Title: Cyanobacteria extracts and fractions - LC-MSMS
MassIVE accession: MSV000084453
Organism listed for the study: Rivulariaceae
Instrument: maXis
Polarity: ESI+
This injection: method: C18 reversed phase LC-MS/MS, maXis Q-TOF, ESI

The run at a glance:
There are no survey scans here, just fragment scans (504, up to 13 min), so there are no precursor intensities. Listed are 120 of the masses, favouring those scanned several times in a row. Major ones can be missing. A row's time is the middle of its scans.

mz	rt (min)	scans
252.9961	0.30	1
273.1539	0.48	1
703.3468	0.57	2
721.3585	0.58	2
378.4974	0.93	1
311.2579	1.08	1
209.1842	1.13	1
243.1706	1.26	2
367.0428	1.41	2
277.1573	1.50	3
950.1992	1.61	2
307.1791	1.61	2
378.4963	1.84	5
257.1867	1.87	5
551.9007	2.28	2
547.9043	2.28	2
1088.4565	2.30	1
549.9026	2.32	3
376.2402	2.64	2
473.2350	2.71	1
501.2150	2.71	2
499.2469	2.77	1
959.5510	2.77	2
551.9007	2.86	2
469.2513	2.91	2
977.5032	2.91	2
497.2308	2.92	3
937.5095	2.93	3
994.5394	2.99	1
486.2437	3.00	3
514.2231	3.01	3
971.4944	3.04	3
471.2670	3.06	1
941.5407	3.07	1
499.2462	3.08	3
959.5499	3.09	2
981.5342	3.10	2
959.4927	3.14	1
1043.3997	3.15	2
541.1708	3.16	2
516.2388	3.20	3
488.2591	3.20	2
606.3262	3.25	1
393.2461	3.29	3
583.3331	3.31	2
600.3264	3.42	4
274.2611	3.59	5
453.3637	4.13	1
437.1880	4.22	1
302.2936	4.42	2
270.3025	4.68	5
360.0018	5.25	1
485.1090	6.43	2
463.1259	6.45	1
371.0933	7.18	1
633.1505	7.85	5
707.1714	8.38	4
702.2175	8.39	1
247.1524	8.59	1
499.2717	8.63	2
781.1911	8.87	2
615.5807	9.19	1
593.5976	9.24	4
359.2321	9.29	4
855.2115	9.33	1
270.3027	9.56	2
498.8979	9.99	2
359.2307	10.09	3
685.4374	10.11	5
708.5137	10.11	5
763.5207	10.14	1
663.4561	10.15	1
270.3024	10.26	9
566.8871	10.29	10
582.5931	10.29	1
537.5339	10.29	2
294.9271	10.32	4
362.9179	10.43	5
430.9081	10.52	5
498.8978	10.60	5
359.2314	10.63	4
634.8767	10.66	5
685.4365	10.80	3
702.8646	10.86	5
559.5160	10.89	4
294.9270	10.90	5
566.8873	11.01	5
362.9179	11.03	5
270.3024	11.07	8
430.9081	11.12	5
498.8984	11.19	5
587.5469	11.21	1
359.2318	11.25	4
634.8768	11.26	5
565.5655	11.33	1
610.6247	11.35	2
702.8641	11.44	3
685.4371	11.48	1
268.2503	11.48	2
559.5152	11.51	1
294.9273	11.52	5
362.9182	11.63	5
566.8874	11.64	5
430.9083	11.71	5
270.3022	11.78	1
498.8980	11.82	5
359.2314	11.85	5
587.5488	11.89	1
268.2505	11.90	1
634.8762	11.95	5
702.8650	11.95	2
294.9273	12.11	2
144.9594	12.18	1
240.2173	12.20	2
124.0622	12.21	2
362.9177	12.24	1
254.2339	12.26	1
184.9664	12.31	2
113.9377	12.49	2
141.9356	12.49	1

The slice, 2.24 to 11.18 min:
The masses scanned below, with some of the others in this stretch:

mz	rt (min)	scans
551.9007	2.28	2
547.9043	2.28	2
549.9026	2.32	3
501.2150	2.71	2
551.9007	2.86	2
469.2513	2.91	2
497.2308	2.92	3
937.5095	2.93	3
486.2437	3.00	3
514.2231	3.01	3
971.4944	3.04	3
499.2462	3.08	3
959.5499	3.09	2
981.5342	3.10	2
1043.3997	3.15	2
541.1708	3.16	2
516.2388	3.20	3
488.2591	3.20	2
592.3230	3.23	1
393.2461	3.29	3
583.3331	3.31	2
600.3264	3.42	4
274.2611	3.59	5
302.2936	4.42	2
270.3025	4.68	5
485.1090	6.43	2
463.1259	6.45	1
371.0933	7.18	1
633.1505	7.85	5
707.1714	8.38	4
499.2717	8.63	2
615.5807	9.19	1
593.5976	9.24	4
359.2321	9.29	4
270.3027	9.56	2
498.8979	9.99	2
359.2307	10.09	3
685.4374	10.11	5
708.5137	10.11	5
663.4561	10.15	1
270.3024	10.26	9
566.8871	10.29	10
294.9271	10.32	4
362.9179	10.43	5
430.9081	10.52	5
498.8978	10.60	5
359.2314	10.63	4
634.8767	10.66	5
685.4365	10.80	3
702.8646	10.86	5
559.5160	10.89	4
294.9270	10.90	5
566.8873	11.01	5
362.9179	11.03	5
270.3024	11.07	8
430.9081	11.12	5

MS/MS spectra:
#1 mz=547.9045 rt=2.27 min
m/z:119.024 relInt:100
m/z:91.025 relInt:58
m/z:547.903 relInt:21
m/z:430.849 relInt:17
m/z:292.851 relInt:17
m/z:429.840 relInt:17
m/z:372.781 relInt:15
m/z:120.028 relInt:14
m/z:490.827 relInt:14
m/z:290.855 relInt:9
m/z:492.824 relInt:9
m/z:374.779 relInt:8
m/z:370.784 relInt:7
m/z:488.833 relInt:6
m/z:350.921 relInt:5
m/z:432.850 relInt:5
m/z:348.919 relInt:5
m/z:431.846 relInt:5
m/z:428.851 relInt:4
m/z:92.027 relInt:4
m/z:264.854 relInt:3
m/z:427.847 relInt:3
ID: Reads as inorganic or metal-containing ion. Confidence 0.80.

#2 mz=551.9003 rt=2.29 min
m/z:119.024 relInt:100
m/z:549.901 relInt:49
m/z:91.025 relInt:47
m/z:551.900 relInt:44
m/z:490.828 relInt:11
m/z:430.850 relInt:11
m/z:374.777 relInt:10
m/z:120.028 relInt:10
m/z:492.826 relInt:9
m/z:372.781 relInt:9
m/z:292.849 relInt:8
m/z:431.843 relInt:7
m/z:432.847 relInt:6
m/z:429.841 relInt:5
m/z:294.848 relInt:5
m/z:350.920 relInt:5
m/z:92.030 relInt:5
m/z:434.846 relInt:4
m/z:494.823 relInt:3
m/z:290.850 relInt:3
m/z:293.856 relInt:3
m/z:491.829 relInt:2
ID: Reads as inorganic or metal-containing ion. Confidence 0.80.

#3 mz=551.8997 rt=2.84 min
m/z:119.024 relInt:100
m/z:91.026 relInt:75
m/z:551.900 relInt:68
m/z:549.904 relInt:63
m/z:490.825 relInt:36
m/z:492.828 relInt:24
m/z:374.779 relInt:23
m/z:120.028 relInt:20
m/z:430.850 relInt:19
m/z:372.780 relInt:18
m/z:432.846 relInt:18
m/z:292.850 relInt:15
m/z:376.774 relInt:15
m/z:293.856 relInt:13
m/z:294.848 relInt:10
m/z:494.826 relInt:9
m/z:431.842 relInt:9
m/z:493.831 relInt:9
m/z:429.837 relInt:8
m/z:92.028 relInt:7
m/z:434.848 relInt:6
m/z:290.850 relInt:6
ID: Reads as inorganic or metal-containing ion. Confidence 0.80.

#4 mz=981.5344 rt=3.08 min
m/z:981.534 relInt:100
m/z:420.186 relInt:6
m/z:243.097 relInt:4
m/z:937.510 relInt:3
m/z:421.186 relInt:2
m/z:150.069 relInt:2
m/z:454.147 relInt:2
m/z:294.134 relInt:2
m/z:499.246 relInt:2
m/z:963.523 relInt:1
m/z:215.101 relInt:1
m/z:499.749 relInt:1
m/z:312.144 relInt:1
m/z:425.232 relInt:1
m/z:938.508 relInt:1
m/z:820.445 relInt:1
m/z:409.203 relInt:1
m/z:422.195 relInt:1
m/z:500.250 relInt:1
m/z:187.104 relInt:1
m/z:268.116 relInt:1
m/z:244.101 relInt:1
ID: Unknown.

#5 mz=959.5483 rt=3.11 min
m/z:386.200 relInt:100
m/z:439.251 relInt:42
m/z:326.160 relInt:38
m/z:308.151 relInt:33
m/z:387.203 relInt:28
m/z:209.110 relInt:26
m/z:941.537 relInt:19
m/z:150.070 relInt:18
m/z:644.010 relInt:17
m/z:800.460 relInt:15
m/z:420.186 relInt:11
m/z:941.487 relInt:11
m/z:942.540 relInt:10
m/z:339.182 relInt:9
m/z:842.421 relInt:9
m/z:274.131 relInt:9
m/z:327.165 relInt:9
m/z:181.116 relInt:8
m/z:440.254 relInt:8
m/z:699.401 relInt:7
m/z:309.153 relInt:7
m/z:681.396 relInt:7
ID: Best ion formula, uncertain: C47H75N8O13+. Confidence 0.53.

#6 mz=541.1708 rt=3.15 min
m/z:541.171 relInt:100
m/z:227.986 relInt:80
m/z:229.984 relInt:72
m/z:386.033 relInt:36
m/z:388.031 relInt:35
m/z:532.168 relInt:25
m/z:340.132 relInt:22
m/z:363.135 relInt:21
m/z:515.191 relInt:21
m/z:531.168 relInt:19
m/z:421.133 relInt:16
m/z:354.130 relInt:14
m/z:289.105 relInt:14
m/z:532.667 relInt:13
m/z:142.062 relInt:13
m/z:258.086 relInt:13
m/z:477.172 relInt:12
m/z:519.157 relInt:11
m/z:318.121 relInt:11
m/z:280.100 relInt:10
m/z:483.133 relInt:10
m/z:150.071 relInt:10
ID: Formula candidates: C23H29N2O13+, score 0.09.

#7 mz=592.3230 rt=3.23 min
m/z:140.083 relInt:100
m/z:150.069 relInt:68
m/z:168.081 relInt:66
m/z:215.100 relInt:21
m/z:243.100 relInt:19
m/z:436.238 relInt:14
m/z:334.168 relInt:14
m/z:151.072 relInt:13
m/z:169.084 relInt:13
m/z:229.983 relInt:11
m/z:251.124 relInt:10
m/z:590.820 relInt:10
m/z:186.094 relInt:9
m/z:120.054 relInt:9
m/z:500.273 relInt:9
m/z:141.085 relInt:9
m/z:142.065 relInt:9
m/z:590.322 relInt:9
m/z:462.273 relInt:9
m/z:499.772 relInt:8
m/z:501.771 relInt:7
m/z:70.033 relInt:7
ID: Not annotated.

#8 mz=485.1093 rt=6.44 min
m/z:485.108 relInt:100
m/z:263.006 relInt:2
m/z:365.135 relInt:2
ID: Best ion formula, uncertain: C22H22NaO11+. A better scan would help confirm this.

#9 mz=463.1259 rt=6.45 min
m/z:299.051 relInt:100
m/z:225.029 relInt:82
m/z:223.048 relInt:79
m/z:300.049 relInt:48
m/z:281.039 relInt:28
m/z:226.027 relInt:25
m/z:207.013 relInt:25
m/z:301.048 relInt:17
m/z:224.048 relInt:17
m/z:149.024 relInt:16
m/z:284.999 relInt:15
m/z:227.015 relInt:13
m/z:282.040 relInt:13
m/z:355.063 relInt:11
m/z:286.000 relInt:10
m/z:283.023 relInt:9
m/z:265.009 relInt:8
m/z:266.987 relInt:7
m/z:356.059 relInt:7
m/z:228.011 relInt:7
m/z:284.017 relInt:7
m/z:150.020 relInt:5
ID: Best ion formula, uncertain: C22H23O11+. Another ion of the same compound would help confirm this. Much of the strong signal is not assigned to this ion.

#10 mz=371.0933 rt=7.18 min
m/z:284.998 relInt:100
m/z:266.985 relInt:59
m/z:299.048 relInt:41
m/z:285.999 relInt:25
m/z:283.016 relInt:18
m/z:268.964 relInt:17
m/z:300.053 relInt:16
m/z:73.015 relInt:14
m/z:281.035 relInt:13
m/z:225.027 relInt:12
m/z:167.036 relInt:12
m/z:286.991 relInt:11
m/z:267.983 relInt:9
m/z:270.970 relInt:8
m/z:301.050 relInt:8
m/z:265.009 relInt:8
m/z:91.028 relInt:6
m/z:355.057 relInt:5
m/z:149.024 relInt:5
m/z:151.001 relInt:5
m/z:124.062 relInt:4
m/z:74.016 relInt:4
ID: Reads as iron adduct ion (FeC14H23N2O6+). A better scan would help confirm this. Confidence 0.73.

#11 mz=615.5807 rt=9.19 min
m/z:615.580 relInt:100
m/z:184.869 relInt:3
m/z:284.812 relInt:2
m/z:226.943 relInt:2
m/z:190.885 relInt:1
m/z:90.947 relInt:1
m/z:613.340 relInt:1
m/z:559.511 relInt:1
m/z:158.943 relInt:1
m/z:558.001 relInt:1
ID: Reads as inorganic or metal-containing ion. A better scan would help confirm this. Confidence 0.78.

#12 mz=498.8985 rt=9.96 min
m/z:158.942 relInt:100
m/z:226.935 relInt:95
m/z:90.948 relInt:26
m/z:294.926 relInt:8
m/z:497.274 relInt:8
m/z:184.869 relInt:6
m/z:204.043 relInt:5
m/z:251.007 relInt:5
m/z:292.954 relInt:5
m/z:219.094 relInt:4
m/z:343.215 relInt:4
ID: Reads as salt cluster ion. Confidence 0.80.

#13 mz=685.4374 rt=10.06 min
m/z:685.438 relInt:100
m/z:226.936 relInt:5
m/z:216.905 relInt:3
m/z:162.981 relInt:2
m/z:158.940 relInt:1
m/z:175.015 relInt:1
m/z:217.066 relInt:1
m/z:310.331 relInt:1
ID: Best ion formula, uncertain: C42H63NaO4P+. Another ion of the same compound would help confirm this.

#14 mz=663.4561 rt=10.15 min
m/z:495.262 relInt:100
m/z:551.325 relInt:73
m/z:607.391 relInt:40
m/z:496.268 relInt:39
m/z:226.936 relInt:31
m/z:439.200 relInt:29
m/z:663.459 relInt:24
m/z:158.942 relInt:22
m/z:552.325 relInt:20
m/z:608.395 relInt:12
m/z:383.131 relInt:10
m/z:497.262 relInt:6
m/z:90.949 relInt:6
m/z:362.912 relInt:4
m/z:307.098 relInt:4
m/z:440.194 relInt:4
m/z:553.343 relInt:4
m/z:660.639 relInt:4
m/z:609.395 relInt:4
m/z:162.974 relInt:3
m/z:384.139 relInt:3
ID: Mass differences fit C4H8 to 607.391. [M+H]+ of C42H63O4P, probably Tris(2,4-di-tert-butylphenyl)phosphate, CC(C)(C)c1ccc(OP(=O)(Oc2ccc(C(C)(C)C)cc2C(C)(C)C)Oc2ccc(C(C)(C)C)cc2C(C)(C)C)c(C(C)(C)C)c1. Confidence 0.81. Class: Organic phosphoric acids and derivatives.
Chance of each structure for C42H63O4P [M+H]+:
Tris(2,4-di-tert-butylphenyl)phosphate, CC(C)(C)c1ccc(OP(=O)(Oc2ccc(C(C)(C)C)cc2C(C)(C)C)Oc2ccc(C(C)(C)C)cc2C(C)(C)C)c(C(C)(C)C)c1 0.81
other 0.19

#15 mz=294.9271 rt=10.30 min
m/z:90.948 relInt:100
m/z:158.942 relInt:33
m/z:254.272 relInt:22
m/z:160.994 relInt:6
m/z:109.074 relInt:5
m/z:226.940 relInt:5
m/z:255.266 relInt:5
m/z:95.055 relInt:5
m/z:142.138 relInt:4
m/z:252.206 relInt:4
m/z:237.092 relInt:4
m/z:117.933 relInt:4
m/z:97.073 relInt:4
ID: Reads as inorganic or metal-containing ion. Confidence 0.80.

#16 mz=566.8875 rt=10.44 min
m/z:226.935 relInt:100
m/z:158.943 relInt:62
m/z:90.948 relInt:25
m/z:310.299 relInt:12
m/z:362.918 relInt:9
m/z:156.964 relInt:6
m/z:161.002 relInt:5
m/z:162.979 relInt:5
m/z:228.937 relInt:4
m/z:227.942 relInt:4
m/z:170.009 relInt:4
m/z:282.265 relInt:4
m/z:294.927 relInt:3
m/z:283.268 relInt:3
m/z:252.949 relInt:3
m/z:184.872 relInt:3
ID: Reads as salt cluster ion. Confidence 0.80.

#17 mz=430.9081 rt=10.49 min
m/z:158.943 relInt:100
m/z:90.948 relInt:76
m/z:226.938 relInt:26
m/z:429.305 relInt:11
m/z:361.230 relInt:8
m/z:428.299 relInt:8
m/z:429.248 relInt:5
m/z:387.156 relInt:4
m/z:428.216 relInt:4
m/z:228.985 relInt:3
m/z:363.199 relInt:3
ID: Reads as inorganic or metal-containing ion. Confidence 0.80.

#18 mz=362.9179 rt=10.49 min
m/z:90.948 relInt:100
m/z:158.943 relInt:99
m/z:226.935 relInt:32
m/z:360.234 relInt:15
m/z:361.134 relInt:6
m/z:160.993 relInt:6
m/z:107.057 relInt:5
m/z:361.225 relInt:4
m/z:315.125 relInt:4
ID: Reads as inorganic or metal-containing ion. Confidence 0.80.

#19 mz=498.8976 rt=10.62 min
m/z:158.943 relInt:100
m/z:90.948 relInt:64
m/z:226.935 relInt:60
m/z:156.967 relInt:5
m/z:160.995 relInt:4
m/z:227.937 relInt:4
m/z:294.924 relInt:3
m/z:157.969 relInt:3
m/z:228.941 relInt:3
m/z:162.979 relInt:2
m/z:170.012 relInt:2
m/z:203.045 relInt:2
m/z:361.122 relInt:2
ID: Reads as salt cluster ion. Confidence 0.80.

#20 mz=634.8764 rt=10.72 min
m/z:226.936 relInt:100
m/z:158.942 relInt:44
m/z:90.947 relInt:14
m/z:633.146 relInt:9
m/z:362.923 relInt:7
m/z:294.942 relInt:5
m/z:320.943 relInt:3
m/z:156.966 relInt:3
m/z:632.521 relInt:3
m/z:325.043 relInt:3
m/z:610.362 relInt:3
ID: Reads as salt cluster ion. Confidence 0.80.

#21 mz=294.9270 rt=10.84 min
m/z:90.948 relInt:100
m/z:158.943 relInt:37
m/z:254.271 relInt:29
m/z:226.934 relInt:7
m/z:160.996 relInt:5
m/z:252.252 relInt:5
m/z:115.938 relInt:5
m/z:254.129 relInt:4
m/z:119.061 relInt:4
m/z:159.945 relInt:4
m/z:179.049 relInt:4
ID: Reads as inorganic or metal-containing ion. Confidence 0.80.

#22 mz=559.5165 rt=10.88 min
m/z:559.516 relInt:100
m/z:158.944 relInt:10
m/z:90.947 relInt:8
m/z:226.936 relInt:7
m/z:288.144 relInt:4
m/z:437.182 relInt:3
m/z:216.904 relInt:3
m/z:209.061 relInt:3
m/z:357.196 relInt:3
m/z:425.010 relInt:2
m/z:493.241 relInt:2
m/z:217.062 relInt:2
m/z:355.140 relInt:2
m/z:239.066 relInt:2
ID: Reads as inorganic or metal-containing ion. A better scan would help confirm this. Confidence 0.78.

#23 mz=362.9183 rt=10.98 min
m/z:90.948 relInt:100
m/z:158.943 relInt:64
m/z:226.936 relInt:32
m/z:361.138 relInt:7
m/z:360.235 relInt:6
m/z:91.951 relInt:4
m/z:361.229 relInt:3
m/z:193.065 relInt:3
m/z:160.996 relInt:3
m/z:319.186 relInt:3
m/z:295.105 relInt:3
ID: Reads as inorganic or metal-containing ion. Confidence 0.80.

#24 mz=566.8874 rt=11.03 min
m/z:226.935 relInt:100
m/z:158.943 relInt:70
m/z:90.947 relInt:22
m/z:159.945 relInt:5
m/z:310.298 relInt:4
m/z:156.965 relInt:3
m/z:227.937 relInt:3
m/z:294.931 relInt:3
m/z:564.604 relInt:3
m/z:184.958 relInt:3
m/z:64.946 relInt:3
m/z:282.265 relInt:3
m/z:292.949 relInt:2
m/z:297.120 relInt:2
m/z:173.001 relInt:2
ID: Reads as salt cluster ion. Confidence 0.80.

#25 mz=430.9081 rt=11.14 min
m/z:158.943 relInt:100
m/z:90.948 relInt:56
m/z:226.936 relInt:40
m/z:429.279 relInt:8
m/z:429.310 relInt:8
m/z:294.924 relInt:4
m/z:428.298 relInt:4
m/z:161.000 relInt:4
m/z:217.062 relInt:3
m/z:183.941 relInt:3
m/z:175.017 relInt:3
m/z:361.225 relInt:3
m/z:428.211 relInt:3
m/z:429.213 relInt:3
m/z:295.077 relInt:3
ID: Reads as inorganic or metal-containing ion. Confidence 0.80.

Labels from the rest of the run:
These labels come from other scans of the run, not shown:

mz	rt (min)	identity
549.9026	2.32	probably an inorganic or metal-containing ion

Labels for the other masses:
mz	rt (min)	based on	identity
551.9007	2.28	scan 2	probably an inorganic or metal-containing ion
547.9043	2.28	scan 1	probably an inorganic or metal-containing ion
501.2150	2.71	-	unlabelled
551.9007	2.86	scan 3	probably an inorganic or metal-containing ion
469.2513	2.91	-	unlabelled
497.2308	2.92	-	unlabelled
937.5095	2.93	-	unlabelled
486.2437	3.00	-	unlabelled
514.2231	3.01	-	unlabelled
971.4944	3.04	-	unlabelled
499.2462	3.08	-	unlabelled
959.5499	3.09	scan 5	tentatively C47H75N8O13+
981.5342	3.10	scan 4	unlabelled
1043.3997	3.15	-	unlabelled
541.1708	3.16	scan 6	unlabelled
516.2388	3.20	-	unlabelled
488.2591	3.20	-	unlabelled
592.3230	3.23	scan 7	unlabelled
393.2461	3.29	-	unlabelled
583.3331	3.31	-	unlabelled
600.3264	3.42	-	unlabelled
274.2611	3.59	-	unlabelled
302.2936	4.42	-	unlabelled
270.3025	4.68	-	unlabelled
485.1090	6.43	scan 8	tentatively C22H22NaO11+
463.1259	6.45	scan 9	tentatively C22H23O11+ (the spectrum may be mixed)
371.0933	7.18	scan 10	probably an iron adduct ion
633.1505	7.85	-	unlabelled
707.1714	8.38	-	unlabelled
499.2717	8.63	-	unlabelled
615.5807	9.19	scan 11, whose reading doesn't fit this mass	unlabelled
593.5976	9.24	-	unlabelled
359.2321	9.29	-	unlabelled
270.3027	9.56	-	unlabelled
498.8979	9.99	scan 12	probably a salt cluster ion
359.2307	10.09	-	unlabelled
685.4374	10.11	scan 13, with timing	probably [M+Na]+ of the molecule that gives 663.4561 (likely Tris(2,4-di-tert-butylphenyl)phosphate), usually a lab contaminant
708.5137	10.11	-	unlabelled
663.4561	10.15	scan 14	likely Tris(2,4-di-tert-butylphenyl)phosphate, C42H63O4P [M+H]+, usually a lab contaminant
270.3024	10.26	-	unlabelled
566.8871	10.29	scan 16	probably a salt cluster ion
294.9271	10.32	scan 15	probably an inorganic or metal-containing ion
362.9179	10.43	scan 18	probably an inorganic or metal-containing ion
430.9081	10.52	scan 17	probably an inorganic or metal-containing ion
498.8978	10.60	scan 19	probably a salt cluster ion
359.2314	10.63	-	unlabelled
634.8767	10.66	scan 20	probably a salt cluster ion
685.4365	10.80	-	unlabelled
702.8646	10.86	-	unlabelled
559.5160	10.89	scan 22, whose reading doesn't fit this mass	unlabelled
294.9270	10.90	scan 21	probably an inorganic or metal-containing ion
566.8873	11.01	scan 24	probably a salt cluster ion
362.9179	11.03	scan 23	probably an inorganic or metal-containing ion
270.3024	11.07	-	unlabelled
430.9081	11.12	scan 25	probably an inorganic or metal-containing ion

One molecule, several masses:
- At 10.15 min, 2 masses probably come from one molecule, likely Tris(2,4-di-tert-butylphenyl)phosphate (C42H63O4P), usually a lab contaminant: 663.4561 [M+H]+ and 685.4374 [M+Na]+.